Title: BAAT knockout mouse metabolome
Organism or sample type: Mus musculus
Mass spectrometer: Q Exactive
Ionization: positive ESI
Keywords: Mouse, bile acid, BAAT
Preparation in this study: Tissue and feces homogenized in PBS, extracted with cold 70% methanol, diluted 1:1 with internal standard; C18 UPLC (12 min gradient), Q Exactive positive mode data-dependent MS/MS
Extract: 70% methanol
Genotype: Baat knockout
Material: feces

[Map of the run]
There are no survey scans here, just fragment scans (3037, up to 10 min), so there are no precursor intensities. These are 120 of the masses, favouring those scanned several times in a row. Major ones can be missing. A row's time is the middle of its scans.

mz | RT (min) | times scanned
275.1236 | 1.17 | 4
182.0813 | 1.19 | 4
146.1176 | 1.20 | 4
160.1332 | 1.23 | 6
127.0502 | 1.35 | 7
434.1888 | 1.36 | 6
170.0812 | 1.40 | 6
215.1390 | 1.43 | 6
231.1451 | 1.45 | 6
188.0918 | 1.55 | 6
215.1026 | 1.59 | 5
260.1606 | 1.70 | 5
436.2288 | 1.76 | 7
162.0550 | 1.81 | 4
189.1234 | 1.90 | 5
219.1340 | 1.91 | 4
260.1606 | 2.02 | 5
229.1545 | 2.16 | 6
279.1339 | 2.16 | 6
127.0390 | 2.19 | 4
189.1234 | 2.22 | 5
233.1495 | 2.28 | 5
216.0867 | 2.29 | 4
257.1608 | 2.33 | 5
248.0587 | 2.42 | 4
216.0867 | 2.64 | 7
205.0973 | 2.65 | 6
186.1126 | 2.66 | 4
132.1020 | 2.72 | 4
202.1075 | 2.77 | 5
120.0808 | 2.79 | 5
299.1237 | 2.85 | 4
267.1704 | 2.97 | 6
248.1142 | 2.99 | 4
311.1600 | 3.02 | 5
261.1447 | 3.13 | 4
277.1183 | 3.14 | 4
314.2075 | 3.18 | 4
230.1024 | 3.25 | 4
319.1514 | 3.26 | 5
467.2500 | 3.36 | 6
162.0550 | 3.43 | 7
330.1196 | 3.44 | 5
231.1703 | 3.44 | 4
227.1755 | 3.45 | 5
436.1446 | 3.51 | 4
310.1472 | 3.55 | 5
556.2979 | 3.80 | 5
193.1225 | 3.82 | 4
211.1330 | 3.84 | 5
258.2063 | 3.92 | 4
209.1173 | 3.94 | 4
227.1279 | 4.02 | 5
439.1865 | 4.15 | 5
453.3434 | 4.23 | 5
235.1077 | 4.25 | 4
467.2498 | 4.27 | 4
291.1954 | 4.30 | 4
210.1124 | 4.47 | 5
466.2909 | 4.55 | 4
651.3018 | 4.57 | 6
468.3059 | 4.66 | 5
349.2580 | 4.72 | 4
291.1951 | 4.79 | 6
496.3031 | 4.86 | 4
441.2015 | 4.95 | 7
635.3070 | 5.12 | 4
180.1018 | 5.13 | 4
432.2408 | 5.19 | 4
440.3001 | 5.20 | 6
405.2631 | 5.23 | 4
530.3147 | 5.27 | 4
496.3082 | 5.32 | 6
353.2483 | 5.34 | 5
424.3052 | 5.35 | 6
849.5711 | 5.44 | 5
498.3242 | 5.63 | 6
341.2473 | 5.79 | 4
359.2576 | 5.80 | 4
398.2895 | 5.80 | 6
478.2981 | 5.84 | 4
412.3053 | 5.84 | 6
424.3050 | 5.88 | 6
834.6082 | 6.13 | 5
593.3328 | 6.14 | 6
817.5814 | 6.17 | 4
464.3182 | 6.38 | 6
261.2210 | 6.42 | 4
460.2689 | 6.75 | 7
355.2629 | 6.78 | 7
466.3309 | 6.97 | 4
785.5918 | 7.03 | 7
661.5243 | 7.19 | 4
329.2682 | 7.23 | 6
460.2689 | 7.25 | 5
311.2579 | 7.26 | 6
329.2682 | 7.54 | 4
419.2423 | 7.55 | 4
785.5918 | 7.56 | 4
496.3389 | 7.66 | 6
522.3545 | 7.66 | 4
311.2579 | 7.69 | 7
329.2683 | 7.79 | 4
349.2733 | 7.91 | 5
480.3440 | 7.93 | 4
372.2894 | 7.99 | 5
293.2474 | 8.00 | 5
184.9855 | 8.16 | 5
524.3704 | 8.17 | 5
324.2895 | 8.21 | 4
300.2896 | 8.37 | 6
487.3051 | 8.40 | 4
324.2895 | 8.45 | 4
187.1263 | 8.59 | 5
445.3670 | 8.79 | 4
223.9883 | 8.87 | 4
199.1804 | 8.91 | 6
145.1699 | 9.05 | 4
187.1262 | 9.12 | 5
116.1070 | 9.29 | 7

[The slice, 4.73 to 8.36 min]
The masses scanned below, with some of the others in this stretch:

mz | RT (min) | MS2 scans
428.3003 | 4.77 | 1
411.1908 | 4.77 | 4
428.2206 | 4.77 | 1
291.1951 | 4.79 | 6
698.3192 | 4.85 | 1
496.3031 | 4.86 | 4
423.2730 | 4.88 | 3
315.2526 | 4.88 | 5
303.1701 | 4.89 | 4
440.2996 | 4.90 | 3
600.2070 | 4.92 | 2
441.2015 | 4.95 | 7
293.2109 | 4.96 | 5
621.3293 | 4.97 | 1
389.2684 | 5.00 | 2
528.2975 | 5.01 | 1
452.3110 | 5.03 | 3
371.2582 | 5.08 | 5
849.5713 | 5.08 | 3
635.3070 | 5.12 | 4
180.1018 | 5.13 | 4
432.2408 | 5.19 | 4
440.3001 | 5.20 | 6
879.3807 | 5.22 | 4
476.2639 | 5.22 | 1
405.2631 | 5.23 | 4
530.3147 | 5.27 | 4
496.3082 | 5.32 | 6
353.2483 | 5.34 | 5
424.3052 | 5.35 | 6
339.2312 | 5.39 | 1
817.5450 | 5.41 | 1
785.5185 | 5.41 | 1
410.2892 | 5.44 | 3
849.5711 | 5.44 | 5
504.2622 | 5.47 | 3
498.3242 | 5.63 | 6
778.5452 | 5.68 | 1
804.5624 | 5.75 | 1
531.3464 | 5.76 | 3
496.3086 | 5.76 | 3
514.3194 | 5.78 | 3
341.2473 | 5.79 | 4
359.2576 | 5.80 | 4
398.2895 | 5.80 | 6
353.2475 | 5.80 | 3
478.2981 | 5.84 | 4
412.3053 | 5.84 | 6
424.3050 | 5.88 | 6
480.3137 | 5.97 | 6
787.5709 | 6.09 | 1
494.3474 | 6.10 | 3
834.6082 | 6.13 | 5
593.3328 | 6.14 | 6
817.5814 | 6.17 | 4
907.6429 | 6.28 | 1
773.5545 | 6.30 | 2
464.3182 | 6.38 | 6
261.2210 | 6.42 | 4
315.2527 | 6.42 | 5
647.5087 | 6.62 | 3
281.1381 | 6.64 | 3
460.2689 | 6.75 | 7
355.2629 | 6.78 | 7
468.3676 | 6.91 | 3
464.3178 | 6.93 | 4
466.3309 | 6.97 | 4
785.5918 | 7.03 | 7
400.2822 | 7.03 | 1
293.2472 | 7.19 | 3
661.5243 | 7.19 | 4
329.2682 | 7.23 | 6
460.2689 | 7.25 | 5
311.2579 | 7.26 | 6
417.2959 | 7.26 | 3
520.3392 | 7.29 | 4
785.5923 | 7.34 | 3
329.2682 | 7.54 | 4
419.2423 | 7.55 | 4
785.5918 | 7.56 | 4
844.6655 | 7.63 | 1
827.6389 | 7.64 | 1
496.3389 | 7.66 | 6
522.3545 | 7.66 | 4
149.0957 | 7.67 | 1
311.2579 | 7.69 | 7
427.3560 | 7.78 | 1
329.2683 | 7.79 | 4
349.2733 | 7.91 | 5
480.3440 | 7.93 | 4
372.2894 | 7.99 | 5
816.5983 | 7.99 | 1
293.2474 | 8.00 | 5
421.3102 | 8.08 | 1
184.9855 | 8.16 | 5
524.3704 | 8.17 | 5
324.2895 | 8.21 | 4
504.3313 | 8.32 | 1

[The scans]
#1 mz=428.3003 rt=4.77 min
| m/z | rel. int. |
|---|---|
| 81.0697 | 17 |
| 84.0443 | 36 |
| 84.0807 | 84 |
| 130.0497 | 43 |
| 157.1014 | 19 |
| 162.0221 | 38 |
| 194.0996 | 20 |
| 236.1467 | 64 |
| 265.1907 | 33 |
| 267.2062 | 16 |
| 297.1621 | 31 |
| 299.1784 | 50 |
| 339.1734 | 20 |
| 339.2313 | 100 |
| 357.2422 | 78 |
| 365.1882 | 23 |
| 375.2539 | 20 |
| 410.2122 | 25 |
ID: Best ion formula, uncertain: C23H42NO6+. Estimated probability 0.53.
Peak assignments: 81.0697 C6H9+; 157.1014 C12H13+; 339.2313 C23H31O2+; 357.2422 C23H33O3+; 375.2539 C23H35O4+ loss of 2 H2O + NH3

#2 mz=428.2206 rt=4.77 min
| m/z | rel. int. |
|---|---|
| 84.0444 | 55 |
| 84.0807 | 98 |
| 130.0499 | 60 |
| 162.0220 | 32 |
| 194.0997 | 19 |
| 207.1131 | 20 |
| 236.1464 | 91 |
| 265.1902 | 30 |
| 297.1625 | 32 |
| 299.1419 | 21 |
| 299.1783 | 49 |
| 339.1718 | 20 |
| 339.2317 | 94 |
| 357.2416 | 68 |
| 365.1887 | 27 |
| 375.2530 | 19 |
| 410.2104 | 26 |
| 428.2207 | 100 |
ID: Neutral losses: H2O to 410.2104, C5H7NO3 to 299.1783. By mass alone: 130.0499 C5H8NO3+, 84.0807 C5H10N+, 84.0444 C4H6NO+. No confident formula. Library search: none.

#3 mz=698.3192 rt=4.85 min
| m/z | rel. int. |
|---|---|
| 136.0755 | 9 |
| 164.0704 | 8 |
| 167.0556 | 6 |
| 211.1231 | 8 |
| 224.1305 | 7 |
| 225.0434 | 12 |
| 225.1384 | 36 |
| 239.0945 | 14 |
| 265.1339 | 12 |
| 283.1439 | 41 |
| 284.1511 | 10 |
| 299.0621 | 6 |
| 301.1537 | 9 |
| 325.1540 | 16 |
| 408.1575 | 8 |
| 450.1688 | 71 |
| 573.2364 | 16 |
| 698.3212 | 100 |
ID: By mass alone: 136.0755 C8H10NO+. No confident formula. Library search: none.

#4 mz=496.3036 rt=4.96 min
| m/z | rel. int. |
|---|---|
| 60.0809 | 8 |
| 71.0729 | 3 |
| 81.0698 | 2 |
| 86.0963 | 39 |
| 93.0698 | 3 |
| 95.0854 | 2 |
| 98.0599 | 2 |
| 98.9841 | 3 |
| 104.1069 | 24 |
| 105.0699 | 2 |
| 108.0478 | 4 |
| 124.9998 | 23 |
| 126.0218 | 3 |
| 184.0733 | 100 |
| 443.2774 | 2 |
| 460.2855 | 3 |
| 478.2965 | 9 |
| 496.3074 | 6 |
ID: [M+H]+ of PC 15:0, C23H46NO8P. Estimated probability 0.94.
Peak assignments: 60.0809 C3H10N+; 86.0963 C5H12N+; 104.1069 C5H14NO+; 124.9998 C2H6O4P+; 184.0733 C5H15NO4P+; 496.3074 C23H47NO8P+ (precursor)

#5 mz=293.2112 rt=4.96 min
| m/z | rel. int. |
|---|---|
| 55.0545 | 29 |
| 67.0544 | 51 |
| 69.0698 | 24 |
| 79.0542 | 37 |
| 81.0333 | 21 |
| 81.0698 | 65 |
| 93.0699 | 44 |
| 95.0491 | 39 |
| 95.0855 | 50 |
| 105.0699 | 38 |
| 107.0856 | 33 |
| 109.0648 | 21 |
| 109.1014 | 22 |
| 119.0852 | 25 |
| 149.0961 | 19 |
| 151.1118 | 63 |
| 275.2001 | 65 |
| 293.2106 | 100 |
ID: The ion is C18H29O3+. Estimated probability 1.00. Class: Fatty Acyls.
Peak assignments: 55.0545 C4H7+; 67.0544 C5H7+; 69.0698 C5H9+; 79.0542 C6H7+; 81.0333 C5H5O+; 81.0698 C6H9+; 93.0699 C7H9+; 95.0491 C6H7O+ loss of C12H22O2; 95.0855 C7H11+ loss of C11H18O3; 105.0699 C8H9+ loss of C10H20O3; 107.0856 C8H11+ loss of C10H18O3; 109.0648 C7H9O+ loss of C11H20O2; 109.1014 C8H13+ loss of C10H16O3; 119.0852 C9H11+ loss of C9H18O3; 149.0961 C10H13O+ loss of C8H16O2; 151.1118 C10H15O+ loss of C8H14O2; 275.2001 C18H27O2+ loss of H2O; 293.2106 C18H29O3+ (precursor)

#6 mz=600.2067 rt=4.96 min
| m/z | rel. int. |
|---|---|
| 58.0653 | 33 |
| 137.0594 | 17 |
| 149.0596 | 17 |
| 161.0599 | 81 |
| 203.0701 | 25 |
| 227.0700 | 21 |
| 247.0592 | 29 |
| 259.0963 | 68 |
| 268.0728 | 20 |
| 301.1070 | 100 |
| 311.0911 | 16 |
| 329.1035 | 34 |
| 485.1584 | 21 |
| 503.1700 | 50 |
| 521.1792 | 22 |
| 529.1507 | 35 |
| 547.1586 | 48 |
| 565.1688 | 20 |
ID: The ion is C30H34NO12+. Estimated probability 0.99.
Peak assignments: 137.0594 C8H9O2+; 149.0596 C9H9O2+; 161.0599 C10H9O2+; 203.0701 C12H11O3+; 227.0700 C14H11O3+; 247.0592 C13H11O5+; 259.0963 C15H15O4+; 268.0728 C16H12O4+•; 301.1070 C17H17O5+; 311.0911 C18H15O5+; 329.1035 C21H15NO3+•; 485.1584 C29H25O7+; 503.1700 C29H27O8+; 521.1792 C29H29O9+ loss of CH5NO3; 529.1507 C30H25O9+; 547.1586 C30H27O10+ loss of 2 H2O + NH3; 565.1688 C30H29O11+ loss of H2O + NH3

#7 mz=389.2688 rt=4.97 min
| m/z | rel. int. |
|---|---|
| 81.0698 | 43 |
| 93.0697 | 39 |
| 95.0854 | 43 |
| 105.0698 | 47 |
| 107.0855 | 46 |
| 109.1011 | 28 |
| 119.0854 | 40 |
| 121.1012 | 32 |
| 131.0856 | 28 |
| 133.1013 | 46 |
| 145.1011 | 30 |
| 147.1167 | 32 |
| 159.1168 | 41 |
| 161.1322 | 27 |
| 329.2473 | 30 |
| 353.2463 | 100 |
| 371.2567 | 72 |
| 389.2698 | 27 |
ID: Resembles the [M+H-H2O]+ spectrum of cholic acid (CC(CCC(=O)O)C1CCC2C3C(O)CC4CC(O)CCC4(C)C3CC(O)C12C, m/z 391.2843); the precursor differs by -H2. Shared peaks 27, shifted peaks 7. Ion formula C24H37O4+. The link is tentative.
Peak assignments: 81.0698 C6H9+; 93.0697 C7H9+; 95.0854 C7H11+; 105.0698 C8H9+; 107.0855 C8H11+; 109.1011 C8H13+; 119.0854 C9H11+; 131.0856 C10H11+; 133.1013 C10H13+; 145.1011 C11H13+; 147.1167 C11H15+; 159.1168 C12H15+; 161.1322 C12H17+; 353.2463 C24H33O2+ loss of 2 H2O; 371.2567 C24H35O3+ loss of H2O; 389.2698 C24H37O4+ (precursor)

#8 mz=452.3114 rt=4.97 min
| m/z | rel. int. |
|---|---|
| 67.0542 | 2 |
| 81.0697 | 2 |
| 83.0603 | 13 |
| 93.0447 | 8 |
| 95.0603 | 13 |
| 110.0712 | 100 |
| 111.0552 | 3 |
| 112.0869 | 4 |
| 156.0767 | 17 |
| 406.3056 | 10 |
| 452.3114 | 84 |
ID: C24H42N3O5+; most likely C24H41N3O5 as [M+H]+. No structure assigned. Estimated probability 0.93. Class: Carboxylic acids and derivatives.
Chance of each structure for C24H41N3O5 [M+H]+: 0.09 O=C(O)CCCCCCCCCCCCCCCCC(=O)NC(Cc1cnc[nH]1)C(=O)O (in silico); 0.05 O=C(CCCCCCCC1OC1CCCCCCCCO)NC(Cc1cnc[nH]1)C(=O)O (in silico); 0.86 something else
Peak assignments: 83.0603 C4H7N2+; 93.0447 C5H5N2+; 95.0603 C5H7N2+; 110.0712 C5H8N3+; 112.0869 C5H10N3+; 156.0767 C6H10N3O2+; 406.3056 C23H40N3O3+ loss of CH2O2; 452.3114 C24H42N3O5+ (precursor)

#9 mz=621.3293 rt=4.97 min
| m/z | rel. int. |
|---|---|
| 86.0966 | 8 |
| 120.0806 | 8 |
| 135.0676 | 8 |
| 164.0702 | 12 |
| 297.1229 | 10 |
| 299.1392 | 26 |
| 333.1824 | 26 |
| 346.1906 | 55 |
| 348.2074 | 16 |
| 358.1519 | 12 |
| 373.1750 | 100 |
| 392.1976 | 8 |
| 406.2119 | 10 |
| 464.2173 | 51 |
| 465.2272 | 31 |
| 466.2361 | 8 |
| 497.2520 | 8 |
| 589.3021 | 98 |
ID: C34H45N4O7+; most likely C34H44N4O7 as [M+H]+. No structure assigned. Estimated probability 0.79. Class: Tetrapyrroles and derivatives.
Chance of each structure for C34H44N4O7 [M+H]+: 0.08 CCC1=C(C)C(Cc2[nH]c(C=C3N=C(C=C4NC(=O)C(C)C4C(C)OC)C(C)=C3CCC(=O)O)c(CCC(=O)O)c2C)NC1=O (in silico); 0.05 CCC1=C(C)C(=O)NC1Cc1[nH]c(C=C2N=C(C=C3NC(=O)C(C)C3C(C)OC)C(C)=C2CCC(=O)O)c(CCC(=O)O)c1C (in silico); 0.87 something else
Peak assignments: 86.0966 C5H12N+; 120.0806 C8H10N+; 164.0702 C9H10NO2+; 297.1229 C17H17N2O3+; 299.1392 C17H19N2O3+; 333.1824 C21H23N3O+•; 346.1906 C22H24N3O+; 348.2074 C22H26N3O+; 358.1519 C19H22N2O5+•; 373.1750 C20H25N2O5+; 392.1976 C23H26N3O3+; 406.2119 C24H28N3O3+; 464.2173 C26H30N3O5+ loss of C8H15NO2; 465.2272 C28H33O6+ loss of C6H12N4O; 466.2361 C31H32NO3+; 497.2520 C29H37O7+ loss of C5H8N4; 589.3021 C33H41N4O6+ loss of CH4O

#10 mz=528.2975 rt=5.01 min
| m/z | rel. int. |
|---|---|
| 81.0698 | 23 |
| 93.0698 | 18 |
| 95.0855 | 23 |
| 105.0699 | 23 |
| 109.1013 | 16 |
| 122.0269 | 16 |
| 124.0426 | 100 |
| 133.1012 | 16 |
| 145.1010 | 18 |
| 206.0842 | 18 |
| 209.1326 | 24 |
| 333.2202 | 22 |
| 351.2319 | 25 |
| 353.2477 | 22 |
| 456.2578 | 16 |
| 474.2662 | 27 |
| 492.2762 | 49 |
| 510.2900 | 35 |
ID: C27H46NO7S+; most likely C27H45NO7S as [M+H]+. No structure assigned. Estimated probability 0.82. Class: Steroids and steroid derivatives.
Peak assignments: 81.0698 C6H9+; 93.0698 C7H9+; 95.0855 C7H11+; 105.0699 C8H9+; 109.1013 C8H13+; 122.0269 C3H8NO2S+; 124.0426 C3H10NO2S+; 133.1012 C10H13+; 145.1010 C11H13+; 206.0842 C8H16NO3S+; 209.1326 C16H17+; 333.2202 C24H29O+; 351.2319 C24H31O2+; 353.2477 C24H33O2+; 456.2578 C27H38NO3S+; 474.2662 C27H40NO4S+ loss of 3 H2O; 492.2762 C27H42NO5S+ loss of 2 H2O

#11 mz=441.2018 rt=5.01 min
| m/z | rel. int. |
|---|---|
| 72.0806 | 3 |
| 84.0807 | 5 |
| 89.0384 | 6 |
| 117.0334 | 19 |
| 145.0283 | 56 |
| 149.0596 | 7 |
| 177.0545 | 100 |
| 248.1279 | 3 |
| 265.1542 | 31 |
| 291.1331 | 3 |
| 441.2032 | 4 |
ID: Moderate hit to Diferuloyl putrescine, COc1cc(C=CC(=O)NCCCCNC(=O)C=Cc2ccc(O)c(OC)c2)ccc1O; C24H28N2O6 as [M+H]+. The formula is firmer than the structure. (Phenols).
Peak assignments: 117.0334 C8H5O+; 145.0283 C9H5O2+; 149.0596 C9H9O2+; 177.0545 C10H9O3+; 248.1279 C14H18NO3+ loss of C10H11NO3; 265.1542 C14H21N2O3+ loss of C10H8O3; 291.1331 C15H19N2O4+ loss of C9H10O2; 441.2032 C24H29N2O6+ (precursor)

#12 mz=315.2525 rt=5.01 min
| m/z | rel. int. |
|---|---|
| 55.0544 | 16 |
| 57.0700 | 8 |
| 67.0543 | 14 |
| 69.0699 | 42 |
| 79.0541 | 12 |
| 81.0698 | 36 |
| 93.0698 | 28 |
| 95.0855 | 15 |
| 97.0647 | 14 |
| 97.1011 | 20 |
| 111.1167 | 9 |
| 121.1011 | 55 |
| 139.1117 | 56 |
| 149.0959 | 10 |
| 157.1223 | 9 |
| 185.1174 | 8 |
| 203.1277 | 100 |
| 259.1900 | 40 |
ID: C18H34O4, seen as [M+H]+. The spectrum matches Dibutyl sebacate, CCCCOC(=O)CCCCCCCCC(=O)OCCCC (MSI level 2). Class: Lipids and lipid-like molecules / Fatty Acyls.
Peak assignments: 55.0544 C4H7+; 57.0700 C4H9+ (*CCCC); 67.0543 C5H7+; 69.0699 C5H9+; 79.0541 C6H7+; 81.0698 C6H9+; 93.0698 C7H9+; 95.0855 C7H11+; 97.0647 C6H9O+; 97.1011 C7H13+; 111.1167 C8H15+; 139.1117 C9H15O+ loss of C9H20O3; 149.0959 C10H13O+; 157.1223 C9H17O2+ (*CCCCC(=O)OCCCC); 185.1174 C10H17O3+ loss of C8H18O; 203.1277 C10H19O4+ loss of C8H16; 259.1900 C14H27O4+ (*OC(=O)CCCCCCCCC(=O)OCCCC)

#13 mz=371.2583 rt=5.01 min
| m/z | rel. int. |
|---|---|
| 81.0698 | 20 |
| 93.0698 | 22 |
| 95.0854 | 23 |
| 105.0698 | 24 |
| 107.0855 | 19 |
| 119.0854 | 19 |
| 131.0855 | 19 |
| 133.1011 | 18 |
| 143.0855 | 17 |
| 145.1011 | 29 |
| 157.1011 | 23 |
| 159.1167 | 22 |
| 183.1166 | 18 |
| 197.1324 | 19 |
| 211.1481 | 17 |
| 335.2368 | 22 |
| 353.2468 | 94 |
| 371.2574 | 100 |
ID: The ion is C24H35O3+. Estimated probability 0.99. Class: Steroids and steroid derivatives. Possibly formed in the source.
Peak assignments: 81.0698 C6H9+; 93.0698 C7H9+; 95.0854 C7H11+; 105.0698 C8H9+; 107.0855 C8H11+; 119.0854 C9H11+; 131.0855 C10H11+; 133.1011 C10H13+; 143.0855 C11H11+; 145.1011 C11H13+; 157.1011 C12H13+; 159.1167 C12H15+; 183.1166 C14H15+ loss of C10H20O3; 197.1324 C15H17+ loss of C9H18O3; 211.1481 C16H19+ loss of C8H16O3; 335.2368 C24H31O+ loss of 2 H2O; 353.2468 C24H33O2+ loss of H2O; 371.2574 C24H35O3+ (precursor)

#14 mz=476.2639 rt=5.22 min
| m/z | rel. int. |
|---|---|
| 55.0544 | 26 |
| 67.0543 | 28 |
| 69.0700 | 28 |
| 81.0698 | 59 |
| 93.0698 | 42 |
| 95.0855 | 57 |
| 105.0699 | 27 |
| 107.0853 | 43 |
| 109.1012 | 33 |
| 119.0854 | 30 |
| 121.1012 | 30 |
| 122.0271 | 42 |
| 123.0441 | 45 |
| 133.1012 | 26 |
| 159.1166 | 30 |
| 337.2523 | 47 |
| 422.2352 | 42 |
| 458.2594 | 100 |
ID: Best ion formula, uncertain: C26H38NO7+. Estimated probability 0.54.
Peak assignments: 55.0544 C4H7+; 67.0543 C5H7+; 69.0700 C5H9+; 81.0698 C6H9+; 93.0698 C7H9+; 95.0855 C7H11+; 105.0699 C8H9+; 107.0853 C8H11+; 109.1012 C8H13+; 119.0854 C9H11+; 123.0441 C7H7O2+; 133.1012 C10H13+; 159.1166 C12H15+; 337.2523 C24H33O+ loss of C2H5NO6

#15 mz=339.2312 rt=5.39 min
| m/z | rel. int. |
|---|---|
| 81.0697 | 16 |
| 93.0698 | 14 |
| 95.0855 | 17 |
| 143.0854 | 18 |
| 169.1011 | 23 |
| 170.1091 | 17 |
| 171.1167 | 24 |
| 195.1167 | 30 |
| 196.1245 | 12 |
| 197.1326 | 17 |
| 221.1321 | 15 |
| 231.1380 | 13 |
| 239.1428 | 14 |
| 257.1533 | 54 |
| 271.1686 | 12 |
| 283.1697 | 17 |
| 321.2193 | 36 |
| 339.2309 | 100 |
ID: Best ion formula, uncertain: C23H31O2+. Estimated probability 0.81.
Peak assignments: 81.0697 C6H9+; 93.0698 C7H9+; 95.0855 C7H11+; 143.0854 C11H11+ loss of C12H20O2; 169.1011 C13H13+ loss of C10H18O2; 170.1091 C13H14+•; 171.1167 C13H15+ loss of C10H16O2; 195.1167 C15H15+ loss of C8H16O2; 196.1245 C15H16+•; 197.1326 C15H17+ loss of C8H14O2; 221.1321 C17H17+ loss of C6H14O2; 231.1380 C15H19O2+ loss of C8H12; 239.1428 C17H19O+ loss of C6H12O; 257.1533 C17H21O2+ loss of C6H10; 271.1686 C18H23O2+ loss of C5H8; 283.1697 C19H23O2+ loss of C4H8; 339.2309 C23H31O2+ (precursor)

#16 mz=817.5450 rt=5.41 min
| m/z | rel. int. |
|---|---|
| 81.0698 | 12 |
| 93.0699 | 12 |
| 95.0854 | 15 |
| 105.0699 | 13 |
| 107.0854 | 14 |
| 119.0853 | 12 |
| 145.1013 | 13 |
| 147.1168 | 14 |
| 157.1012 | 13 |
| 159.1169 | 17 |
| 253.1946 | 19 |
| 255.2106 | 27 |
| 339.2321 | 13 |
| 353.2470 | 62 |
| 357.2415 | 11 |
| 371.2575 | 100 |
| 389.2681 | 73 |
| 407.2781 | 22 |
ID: By mass alone: 159.1169 C12H15+, 157.1012 C12H13+, 147.1168 C11H15+, 145.1013 C11H13+, 119.0853 C9H11+, 107.0854 C8H11+, 105.0699 C8H9+, 95.0854 C7H11+, 93.0699 C7H9+, 81.0698 C6H9+. No confident formula. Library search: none.

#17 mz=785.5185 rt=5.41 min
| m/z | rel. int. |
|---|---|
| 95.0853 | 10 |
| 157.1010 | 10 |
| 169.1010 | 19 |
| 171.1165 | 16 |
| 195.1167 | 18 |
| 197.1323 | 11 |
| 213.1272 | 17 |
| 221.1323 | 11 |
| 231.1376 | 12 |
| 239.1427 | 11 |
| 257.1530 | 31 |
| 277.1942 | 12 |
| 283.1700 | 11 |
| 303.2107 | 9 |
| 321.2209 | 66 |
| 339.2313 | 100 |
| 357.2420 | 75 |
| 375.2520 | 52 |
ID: Best ion formula, uncertain: C46H73O10+. Estimated probability 0.77.
Peak assignments: 95.0853 C7H11+; 157.1010 C12H13+; 169.1010 C13H13+; 171.1165 C13H15+; 195.1167 C15H15+; 197.1323 C15H17+; 213.1272 C15H17O+; 221.1323 C17H17+; 231.1376 C15H19O2+; 239.1427 C17H19O+; 257.1530 C17H21O2+; 277.1942 C21H25+; 283.1700 C19H23O2+; 303.2107 C23H27+; 321.2209 C23H29O+; 339.2313 C23H31O2+; 357.2420 C23H33O3+; 375.2520 C23H35O4+

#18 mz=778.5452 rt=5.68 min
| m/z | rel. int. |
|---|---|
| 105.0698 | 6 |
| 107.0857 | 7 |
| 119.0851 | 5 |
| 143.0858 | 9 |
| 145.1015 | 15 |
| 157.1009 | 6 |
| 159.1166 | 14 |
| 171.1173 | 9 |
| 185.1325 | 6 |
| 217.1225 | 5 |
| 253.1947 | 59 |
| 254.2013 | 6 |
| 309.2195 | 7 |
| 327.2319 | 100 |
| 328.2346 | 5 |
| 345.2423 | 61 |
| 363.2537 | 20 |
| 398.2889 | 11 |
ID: C44H76NO10+; most likely C22H36O5 as [2M+NH4]+. No structure assigned. Estimated probability 0.89. Class: Steroids and steroid derivatives. This ion alone may not settle the call.
Peak assignments: 105.0698 C8H9+; 107.0857 C8H11+; 119.0851 C9H11+; 143.0858 C11H11+; 145.1015 C11H13+; 157.1009 C12H13+; 159.1166 C12H15+; 171.1173 C13H15+; 185.1325 C14H17+; 217.1225 C14H17O2+; 253.1947 C19H25+; 327.2319 C22H31O2+; 345.2423 C22H33O3+; 363.2537 C22H35O4+; 398.2889 C22H40NO5+

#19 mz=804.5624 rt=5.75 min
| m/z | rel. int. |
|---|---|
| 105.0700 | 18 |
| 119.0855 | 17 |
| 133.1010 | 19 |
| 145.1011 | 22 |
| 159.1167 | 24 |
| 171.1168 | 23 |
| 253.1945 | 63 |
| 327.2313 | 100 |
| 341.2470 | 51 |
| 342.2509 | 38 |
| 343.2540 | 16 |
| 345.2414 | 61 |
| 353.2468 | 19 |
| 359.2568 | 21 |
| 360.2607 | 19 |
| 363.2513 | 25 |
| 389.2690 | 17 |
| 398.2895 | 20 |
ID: By mass alone: 171.1168 C13H15+, 159.1167 C12H15+, 145.1011 C11H13+, 133.1010 C10H13+, 119.0855 C9H11+, 105.0700 C8H9+. No confident formula. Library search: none.

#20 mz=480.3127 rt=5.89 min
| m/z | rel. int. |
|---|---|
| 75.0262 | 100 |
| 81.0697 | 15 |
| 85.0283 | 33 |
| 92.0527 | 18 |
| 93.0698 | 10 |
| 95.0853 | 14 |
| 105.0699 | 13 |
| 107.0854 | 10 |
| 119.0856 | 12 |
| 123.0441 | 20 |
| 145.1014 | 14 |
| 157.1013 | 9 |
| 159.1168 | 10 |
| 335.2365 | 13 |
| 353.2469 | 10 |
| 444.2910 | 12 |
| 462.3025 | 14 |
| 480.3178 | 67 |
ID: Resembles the [M+H]+ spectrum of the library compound (CSCCNC1CCC2(C)C(C1)CC(O)C1C2CC(O)C2(C)C(C(C)CCC(=O)O)CCC12, m/z 482.3299); the precursor differs by -H2. 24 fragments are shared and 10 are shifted. Formula C27H45NO4S, [M+H]+. Treat the relationship as a lead only.
Peak assignments: 75.0262 C3H7S+; 81.0697 C6H9+; 92.0527 C3H10NS+; 93.0698 C7H9+; 95.0853 C7H11+; 105.0699 C8H9+; 107.0854 C8H11+; 119.0856 C9H11+; 145.1014 C11H13+; 157.1013 C12H13+; 159.1168 C12H15+; 335.2365 C24H31O+; 353.2469 C24H33O2+; 462.3025 C27H44NO3S+ loss of H2O; 480.3178 C27H46NO4S+ (precursor)

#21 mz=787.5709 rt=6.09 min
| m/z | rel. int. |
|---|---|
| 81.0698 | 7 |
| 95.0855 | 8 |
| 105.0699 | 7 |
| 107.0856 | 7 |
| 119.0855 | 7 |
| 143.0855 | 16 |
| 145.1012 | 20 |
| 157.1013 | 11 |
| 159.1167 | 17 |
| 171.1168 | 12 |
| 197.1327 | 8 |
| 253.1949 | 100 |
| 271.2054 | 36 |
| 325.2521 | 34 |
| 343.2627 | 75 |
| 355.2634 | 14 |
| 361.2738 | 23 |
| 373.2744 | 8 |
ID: By mass alone: 171.1168 C13H15+, 159.1167 C12H15+, 157.1013 C12H13+, 145.1012 C11H13+, 143.0855 C11H11+, 119.0855 C9H11+, 107.0856 C8H11+, 105.0699 C8H9+, 95.0855 C7H11+, 81.0698 C6H9+. No confident formula. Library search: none.

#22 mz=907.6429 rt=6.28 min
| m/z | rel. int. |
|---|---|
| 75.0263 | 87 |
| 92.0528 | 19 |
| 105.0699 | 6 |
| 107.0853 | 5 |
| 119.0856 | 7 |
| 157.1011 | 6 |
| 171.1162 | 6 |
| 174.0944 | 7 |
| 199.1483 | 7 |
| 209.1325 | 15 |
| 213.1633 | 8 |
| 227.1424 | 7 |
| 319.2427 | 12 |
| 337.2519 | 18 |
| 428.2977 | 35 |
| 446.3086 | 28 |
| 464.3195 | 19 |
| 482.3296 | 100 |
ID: By mass alone: 171.1162 C13H15+, 157.1011 C12H13+, 119.0856 C9H11+, 107.0853 C8H11+, 105.0699 C8H9+. No confident formula. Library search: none.

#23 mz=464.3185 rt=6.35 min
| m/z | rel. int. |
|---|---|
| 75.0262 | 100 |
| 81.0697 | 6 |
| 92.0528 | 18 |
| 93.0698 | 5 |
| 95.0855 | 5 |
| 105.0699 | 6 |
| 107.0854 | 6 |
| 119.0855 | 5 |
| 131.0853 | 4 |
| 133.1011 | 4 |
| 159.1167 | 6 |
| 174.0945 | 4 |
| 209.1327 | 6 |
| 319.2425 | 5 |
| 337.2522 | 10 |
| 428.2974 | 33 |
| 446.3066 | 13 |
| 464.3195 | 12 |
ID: Best ion formula, uncertain: C27H46NO3S+. Estimated probability 0.89. Class: Steroids and steroid derivatives.
Peak assignments: 75.0262 C3H7S+; 81.0697 C6H9+; 92.0528 C3H10NS+; 93.0698 C7H9+; 95.0855 C7H11+; 105.0699 C8H9+; 107.0854 C8H11+; 119.0855 C9H11+; 131.0853 C10H11+; 133.1011 C10H13+; 159.1167 C12H15+; 174.0945 C8H16NOS+; 209.1327 C16H17+; 319.2425 C24H31+; 337.2522 C24H33O+; 428.2974 C27H42NOS+ loss of 2 H2O; 464.3195 C27H46NO3S+ (precursor)

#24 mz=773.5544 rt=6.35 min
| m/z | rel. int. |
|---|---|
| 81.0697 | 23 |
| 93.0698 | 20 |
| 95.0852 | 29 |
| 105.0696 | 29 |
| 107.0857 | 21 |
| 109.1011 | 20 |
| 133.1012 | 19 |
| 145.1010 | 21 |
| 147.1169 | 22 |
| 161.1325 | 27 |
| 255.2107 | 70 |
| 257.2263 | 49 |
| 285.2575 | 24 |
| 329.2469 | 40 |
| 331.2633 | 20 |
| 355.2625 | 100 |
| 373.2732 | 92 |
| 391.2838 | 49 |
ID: By mass alone: 161.1325 C12H17+, 147.1169 C11H15+, 145.1010 C11H13+, 133.1012 C10H13+, 109.1011 C8H13+, 107.0857 C8H11+, 105.0696 C8H9+, 95.0852 C7H11+, 93.0698 C7H9+, 81.0697 C6H9+. No confident formula. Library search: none.

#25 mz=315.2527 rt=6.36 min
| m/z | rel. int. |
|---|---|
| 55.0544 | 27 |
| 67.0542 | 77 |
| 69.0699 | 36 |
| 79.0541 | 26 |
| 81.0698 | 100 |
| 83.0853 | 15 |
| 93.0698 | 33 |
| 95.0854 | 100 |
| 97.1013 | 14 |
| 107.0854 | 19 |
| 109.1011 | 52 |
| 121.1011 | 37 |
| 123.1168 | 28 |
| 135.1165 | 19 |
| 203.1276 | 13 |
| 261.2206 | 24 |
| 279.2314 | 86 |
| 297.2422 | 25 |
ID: Tentatively the lipid FA 18:1;O2 (C18H34O4, [M+H]+). Estimated probability 0.55.
Peak assignments: 55.0544 C4H7+; 67.0542 C5H7+; 69.0699 C5H9+; 79.0541 C6H7+; 81.0698 C6H9+; 83.0853 C6H11+; 93.0698 C7H9+; 95.0854 C7H11+; 97.1013 C7H13+; 107.0854 C8H11+; 109.1011 C8H13+; 123.1168 C9H15+ loss of C9H20O4; 135.1165 C10H15+; 203.1276 C10H19O4+ loss of C8H16; 261.2206 C18H29O+ loss of 3 H2O; 279.2314 C18H31O2+ loss of 2 H2O; 297.2422 C18H33O3+ loss of H2O

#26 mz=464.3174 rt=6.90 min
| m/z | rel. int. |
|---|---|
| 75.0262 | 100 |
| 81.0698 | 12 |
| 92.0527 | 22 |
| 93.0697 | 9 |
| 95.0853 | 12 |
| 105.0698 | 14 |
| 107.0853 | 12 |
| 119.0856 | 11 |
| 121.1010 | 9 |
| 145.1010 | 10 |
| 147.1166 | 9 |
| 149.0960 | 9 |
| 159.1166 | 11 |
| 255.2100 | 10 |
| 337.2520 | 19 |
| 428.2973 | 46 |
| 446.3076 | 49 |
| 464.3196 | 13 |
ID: [M+H-H2O]+ of C27H47NO4S; best candidate, uncertain: CSCCNC(=O)CCC(C)C1CCC2C3C(O)CC4CC(O)CCC4(C)C3CC(O)C12C. Estimated probability 0.59. Class: Steroids and steroid derivatives.
Chance of each structure for C27H47NO4S [M+H-H2O]+: 0.59 CSCCNC(=O)CCC(C)C1CCC2C3C(O)CC4CC(O)CCC4(C)C3CC(O)C12C; 0.09 CSCCNC(=O)CCC(C)C1CCC2C3C(O)C(O)C4CC(O)CCC4(C)C3CCC12C; 0.32 something else
Peak assignments: 75.0262 C3H7S+; 81.0698 C6H9+; 92.0527 C3H10NS+; 93.0697 C7H9+; 95.0853 C7H11+; 105.0698 C8H9+; 107.0853 C8H11+; 119.0856 C9H11+; 145.1010 C11H13+; 147.1166 C11H15+; 149.0960 C10H13O+; 159.1166 C12H15+; 255.2100 C19H27+; 337.2520 C24H33O+; 428.2973 C27H42NOS+ loss of 2 H2O; 446.3076 C27H44NO2S+ loss of H2O; 464.3196 C27H46NO3S+ (precursor)

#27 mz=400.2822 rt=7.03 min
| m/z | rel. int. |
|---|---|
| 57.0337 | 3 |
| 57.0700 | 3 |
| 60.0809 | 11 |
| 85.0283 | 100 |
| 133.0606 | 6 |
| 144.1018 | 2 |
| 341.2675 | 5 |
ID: By mass alone: 85.0283 C4H5O2+, 60.0809 C3H10N+. No confident formula. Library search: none.

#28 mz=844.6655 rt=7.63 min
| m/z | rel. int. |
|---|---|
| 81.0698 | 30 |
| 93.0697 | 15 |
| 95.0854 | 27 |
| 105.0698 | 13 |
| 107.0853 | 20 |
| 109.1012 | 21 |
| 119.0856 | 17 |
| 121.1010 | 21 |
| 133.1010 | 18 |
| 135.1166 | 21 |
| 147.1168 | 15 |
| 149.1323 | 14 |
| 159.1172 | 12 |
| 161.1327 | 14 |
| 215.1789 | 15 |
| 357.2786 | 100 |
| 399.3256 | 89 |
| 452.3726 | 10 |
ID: By mass alone: 161.1327 C12H17+, 159.1172 C12H15+, 149.1323 C11H17+, 147.1168 C11H15+, 135.1166 C10H15+, 133.1010 C10H13+, 119.0856 C9H11+, 109.1012 C8H13+, 107.0853 C8H11+, 105.0698 C8H9+, 95.0854 C7H11+, 93.0697 C7H9+, 81.0698 C6H9+. No confident formula. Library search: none.

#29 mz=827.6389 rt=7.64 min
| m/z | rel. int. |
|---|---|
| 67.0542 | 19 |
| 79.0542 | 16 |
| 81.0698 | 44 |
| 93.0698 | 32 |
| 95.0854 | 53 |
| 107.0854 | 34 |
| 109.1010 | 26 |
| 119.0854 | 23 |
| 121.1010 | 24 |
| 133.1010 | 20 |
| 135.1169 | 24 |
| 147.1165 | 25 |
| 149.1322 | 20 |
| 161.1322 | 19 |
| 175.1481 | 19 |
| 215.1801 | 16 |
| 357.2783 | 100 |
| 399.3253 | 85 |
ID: By mass alone: 161.1322 C12H17+, 149.1322 C11H17+, 147.1165 C11H15+, 135.1169 C10H15+, 133.1010 C10H13+, 119.0854 C9H11+, 109.1010 C8H13+, 107.0854 C8H11+, 95.0854 C7H11+, 93.0698 C7H9+, 81.0698 C6H9+, 79.0542 C6H7+, 67.0542 C5H7+. No confident formula. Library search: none.

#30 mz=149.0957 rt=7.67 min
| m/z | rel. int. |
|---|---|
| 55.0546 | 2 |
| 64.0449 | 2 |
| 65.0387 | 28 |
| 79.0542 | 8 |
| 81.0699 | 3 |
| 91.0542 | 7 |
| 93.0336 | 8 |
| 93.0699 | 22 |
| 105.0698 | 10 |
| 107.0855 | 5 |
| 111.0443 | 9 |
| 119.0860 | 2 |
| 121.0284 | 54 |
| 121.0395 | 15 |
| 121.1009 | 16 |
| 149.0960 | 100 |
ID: The ion is C10H13O+. Estimated probability 1.00.
Peak assignments: 65.0387 C5H5+ loss of C5H8O; 79.0542 C6H7+ loss of C4H6O; 81.0699 C6H9+ loss of C4H4O; 91.0542 C7H7+ loss of C3H6O; 93.0336 C6H5O+ loss of C4H8; 93.0699 C7H9+ loss of C3H4O; 105.0698 C8H9+ loss of C2H4O; 107.0855 C8H11+ loss of C2H2O; 119.0860 C9H11+ loss of CH2O; 149.0960 C10H13O+ (precursor)

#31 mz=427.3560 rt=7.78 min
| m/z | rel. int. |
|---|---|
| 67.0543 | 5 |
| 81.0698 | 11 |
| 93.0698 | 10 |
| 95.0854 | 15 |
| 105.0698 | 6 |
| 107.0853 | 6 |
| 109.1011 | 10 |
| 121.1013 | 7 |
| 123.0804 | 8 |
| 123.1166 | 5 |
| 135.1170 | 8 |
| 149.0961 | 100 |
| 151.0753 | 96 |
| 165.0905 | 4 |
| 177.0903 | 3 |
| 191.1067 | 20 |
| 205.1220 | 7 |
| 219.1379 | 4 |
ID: C29H47O2+; most likely C29H46O2 as [M+H]+. No structure assigned. Estimated probability 0.81. Class: Prenol lipids.
Chance of each structure for C29H46O2 [M+H]+: 0.43 CC(C)=CCCC(C)=CCCC(C)CCCC1(C)CCc2c(C)c(O)c(C)c(C)c2O1; 0.11 CC(C)=CCCC(C)=CCCC(C)=CCCC(C)CCc1c(C)c(O)c(C)c(C)c1O; 0.46 something else
Peak assignments: 67.0543 C5H7+; 81.0698 C6H9+; 93.0698 C7H9+; 95.0854 C7H11+; 105.0698 C8H9+; 107.0853 C8H11+; 109.1011 C8H13+; 123.0804 C8H11O+; 123.1166 C9H15+; 135.1170 C10H15+; 149.0961 C10H13O+; 151.0753 C9H11O2+; 165.0905 C10H13O2+; 191.1067 C12H15O2+; 205.1220 C13H17O2+; 219.1379 C14H19O2+

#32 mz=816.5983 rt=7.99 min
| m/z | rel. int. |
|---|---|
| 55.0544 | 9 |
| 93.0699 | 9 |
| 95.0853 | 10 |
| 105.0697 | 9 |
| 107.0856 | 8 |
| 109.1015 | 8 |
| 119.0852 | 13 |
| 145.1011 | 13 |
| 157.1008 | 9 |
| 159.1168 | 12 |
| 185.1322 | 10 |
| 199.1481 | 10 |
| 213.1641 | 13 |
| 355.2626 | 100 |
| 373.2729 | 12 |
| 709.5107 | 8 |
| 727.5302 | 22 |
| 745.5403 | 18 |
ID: C48H82NO9+; most likely C48H78O9 as [M+NH4]+. No structure assigned. Estimated probability 0.73.
Chance of each structure for C48H78O9 [M+NH4]+: 0.26 CC(CCC(=O)OC(=O)CCC(C)C1CCC2C3C(O)CC4CC(O)CCC4(C)C3CC(O)C12C)C1CCC2C3C(O)CC4CC(O)CCC4(C)C3CC(O)C12C; 0.26 CC(CCC(=O)OC1CCC2(C)C(C1)CC(O)C1C2CC(O)C2(C)C(C(C)CCC(=O)O)CCC12)C1CCC2C3C(O)CC4CC(O)CCC4(C)C3CC(O)C12C; 0.48 something else
Peak assignments: 55.0544 C4H7+; 93.0699 C7H9+; 95.0853 C7H11+; 105.0697 C8H9+; 107.0856 C8H11+; 109.1015 C8H13+; 119.0852 C9H11+; 145.1011 C11H13+; 157.1008 C12H13+; 159.1168 C12H15+; 185.1322 C14H17+; 199.1481 C15H19+; 213.1641 C16H21+; 355.2626 C24H35O2+; 373.2729 C24H37O3+; 727.5302 C48H71O5+; 745.5403 C48H73O6+

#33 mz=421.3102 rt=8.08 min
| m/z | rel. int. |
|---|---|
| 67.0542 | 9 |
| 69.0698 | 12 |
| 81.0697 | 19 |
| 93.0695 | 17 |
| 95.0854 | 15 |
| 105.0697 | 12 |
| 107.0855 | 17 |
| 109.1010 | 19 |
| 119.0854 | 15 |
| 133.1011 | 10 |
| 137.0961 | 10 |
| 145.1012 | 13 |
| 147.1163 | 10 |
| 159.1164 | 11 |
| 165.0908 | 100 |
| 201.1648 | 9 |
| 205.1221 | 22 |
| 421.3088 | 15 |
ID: Best ion formula, uncertain: C29H41O2+. Estimated probability 0.76.
Chance of each structure: 0.19 CC(C)=CCCC(C)=CC=CC(C)=CC=CC1(C)CCc2c(C)c(O)c(C)c(C)c2O1 as [M+H]+; 0.05 COc1cc(C)c(OC)c(CC=C(C)CC(O)C=C(C)CCC=C(C)C(O)CC=C(C)C)c1 as [M+H-2H2O]+ (in silico); 0.03 CC(=CCCC(C)=CCCC1(C)CCc2c(C)c(O)c(C)c(C)c2O1)CCC=C(CO)CO as [M+H-2H2O]+; 0.73 something else
Peak assignments: 67.0542 C5H7+; 69.0698 C5H9+; 81.0697 C6H9+; 93.0695 C7H9+; 95.0854 C7H11+; 105.0697 C8H9+; 107.0855 C8H11+; 109.1010 C8H13+; 119.0854 C9H11+; 133.1011 C10H13+; 137.0961 C9H13O+; 145.1012 C11H13+; 147.1163 C11H15+; 159.1164 C12H15+; 165.0908 C10H13O2+; 205.1221 C13H17O2+; 421.3088 C29H41O2+ (precursor)

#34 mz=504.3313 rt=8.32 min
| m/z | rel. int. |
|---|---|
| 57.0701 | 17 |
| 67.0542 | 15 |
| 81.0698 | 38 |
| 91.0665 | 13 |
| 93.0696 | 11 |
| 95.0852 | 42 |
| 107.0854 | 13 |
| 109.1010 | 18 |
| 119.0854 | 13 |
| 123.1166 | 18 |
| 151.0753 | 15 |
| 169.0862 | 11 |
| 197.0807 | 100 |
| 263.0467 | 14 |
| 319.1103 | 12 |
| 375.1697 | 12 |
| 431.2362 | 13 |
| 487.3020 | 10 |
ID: C29H46NO6+; most likely C29H42O6 as [M+NH4]+. No structure assigned. Estimated probability 0.84.
Peak assignments: 57.0701 C4H9+; 67.0542 C5H7+; 81.0698 C6H9+; 93.0696 C7H9+; 95.0852 C7H11+; 107.0854 C8H11+; 109.1010 C8H13+; 119.0854 C9H11+; 123.1166 C9H15+; 151.0753 C9H11O2+; 169.0862 C9H13O3+; 197.0807 C10H13O4+

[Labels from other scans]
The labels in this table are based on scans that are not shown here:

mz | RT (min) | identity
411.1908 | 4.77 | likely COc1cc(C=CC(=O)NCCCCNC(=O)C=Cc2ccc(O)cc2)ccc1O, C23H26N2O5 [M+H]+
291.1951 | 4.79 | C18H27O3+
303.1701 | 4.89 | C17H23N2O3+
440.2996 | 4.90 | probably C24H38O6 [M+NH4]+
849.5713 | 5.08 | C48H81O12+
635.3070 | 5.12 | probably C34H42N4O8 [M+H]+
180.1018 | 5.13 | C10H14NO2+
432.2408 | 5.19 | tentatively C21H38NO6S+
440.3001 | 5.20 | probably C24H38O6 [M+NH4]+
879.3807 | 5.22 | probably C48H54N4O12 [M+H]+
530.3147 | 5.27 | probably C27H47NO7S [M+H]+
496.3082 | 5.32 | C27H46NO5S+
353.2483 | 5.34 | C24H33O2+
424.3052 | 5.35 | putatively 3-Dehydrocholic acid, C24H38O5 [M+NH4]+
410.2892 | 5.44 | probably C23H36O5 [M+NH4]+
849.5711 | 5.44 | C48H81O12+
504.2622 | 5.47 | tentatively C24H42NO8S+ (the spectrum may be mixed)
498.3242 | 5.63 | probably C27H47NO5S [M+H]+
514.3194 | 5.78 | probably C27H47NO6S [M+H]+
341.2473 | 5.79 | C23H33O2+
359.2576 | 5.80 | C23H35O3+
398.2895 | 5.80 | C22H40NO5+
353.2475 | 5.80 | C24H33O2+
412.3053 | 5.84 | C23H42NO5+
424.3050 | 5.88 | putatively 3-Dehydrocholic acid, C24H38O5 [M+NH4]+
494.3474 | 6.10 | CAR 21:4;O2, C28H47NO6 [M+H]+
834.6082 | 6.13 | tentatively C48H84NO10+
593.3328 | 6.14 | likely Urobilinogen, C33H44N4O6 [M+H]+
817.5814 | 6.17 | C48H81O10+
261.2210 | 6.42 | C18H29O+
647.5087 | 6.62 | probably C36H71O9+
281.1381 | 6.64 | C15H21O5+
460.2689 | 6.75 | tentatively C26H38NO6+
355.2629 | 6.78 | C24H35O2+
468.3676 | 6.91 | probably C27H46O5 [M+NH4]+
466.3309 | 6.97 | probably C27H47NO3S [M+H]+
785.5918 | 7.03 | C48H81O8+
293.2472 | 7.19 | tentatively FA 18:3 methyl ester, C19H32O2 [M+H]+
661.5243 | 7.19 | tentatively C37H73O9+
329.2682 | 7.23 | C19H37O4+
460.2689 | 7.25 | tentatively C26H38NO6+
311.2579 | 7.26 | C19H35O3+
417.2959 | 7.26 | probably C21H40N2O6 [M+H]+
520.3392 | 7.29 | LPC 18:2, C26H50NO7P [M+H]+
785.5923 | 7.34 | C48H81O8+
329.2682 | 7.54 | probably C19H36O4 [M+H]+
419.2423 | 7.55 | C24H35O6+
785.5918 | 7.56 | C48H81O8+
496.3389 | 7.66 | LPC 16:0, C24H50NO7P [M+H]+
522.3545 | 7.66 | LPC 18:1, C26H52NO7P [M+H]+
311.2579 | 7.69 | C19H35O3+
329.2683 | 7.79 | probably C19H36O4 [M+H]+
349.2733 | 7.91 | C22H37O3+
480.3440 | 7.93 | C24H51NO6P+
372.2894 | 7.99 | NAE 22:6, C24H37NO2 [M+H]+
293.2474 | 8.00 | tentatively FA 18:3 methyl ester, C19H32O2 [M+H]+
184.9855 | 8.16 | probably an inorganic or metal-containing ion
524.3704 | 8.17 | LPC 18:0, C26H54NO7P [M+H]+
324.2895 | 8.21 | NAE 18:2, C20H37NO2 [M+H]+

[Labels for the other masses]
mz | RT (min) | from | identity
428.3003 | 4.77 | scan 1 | tentatively C23H42NO6+
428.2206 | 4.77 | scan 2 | unknown
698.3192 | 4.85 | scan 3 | unknown
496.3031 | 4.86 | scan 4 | PC 15:0, C23H46NO8P [M+H]+
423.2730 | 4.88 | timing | probably [M+H]+ of the molecule that gives 440.2996 (C24H38O6)
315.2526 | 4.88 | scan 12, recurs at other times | putatively Dibutyl sebacate, C18H34O4 [M+H]+, usually a lab contaminant (perhaps background, or a peak's tail)
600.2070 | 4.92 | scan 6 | C30H34NO12+
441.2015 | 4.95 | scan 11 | tentatively Diferuloyl putrescine or an isomer, C24H28N2O6 [M+H]+
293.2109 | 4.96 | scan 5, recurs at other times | C18H29O3+ (perhaps background, or a peak's tail)
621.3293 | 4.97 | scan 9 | probably C34H44N4O7 [M+H]+
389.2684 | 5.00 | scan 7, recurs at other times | C24H37O4+ (perhaps background, or a peak's tail)
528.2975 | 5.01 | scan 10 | probably C27H45NO7S [M+H]+
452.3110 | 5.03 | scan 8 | probably C24H41N3O5 [M+H]+
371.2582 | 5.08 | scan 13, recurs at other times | C24H35O3+ (perhaps background, or a peak's tail)
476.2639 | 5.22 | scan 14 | tentatively C26H38NO7+
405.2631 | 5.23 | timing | probably [M+H-H2O]+ of the molecule that gives 440.3001 (C24H38O6)
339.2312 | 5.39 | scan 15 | tentatively C23H31O2+
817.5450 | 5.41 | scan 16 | unknown
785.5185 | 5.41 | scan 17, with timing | probably [2M+H]+ of the molecule that gives 410.2892 (C23H36O5)
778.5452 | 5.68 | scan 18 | probably C22H36O5 [2M+NH4]+
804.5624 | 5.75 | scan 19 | unknown
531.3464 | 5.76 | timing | probably [M+NH4]+ of the molecule that gives 514.3194 (C27H47NO6S)
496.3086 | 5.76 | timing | probably [M+H-H2O]+ of the molecule that gives 514.3194 (C27H47NO6S)
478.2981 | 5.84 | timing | probably [M+H-2H2O]+ of the molecule that gives 514.3194 (C27H47NO6S)
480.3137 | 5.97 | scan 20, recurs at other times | probably C27H45NO4S [M+H]+ (perhaps background, or a peak's tail)
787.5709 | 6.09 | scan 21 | unknown
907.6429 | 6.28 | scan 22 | unknown
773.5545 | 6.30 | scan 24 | unknown
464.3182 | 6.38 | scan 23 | tentatively C27H46NO3S+
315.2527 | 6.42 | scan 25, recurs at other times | tentatively FA 18:1;O2, C18H34O4 [M+H]+ (perhaps background, or a peak's tail)
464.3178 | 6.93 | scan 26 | tentatively CSCCNC(=O)CCC(C)C1CCC2C3C(O)CC4CC(O)CCC4(C)C3CC(O)C12C, C27H47NO4S [M+H-H2O]+
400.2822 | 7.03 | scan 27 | unknown
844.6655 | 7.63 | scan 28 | unknown
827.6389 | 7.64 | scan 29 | unknown
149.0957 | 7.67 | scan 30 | C10H13O+
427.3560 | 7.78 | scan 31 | probably C29H46O2 [M+H]+
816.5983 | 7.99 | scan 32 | probably C48H78O9 [M+NH4]+
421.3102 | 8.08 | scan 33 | tentatively C29H41O2+
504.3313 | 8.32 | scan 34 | probably C29H42O6 [M+NH4]+

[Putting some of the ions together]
- At 4.90 min, 2 masses probably come from one molecule, C24H38O6: 440.2996 [M+NH4]+ and 423.2730 [M+H]+.
- At 5.20 min, 2 masses probably come from one molecule, C24H38O6: 440.3001 [M+NH4]+ and 405.2631 [M+H-H2O]+.
- At 5.44 min, 2 masses probably come from one molecule, C23H36O5: 410.2892 [M+NH4]+ and 785.5185 [2M+H]+.
- At 5.78 min, 4 masses probably come from one molecule, C27H47NO6S: 514.3194 [M+H]+, 531.3464 [M+NH4]+, 496.3086 [M+H-H2O]+ and 478.2981 [M+H-2H2O]+.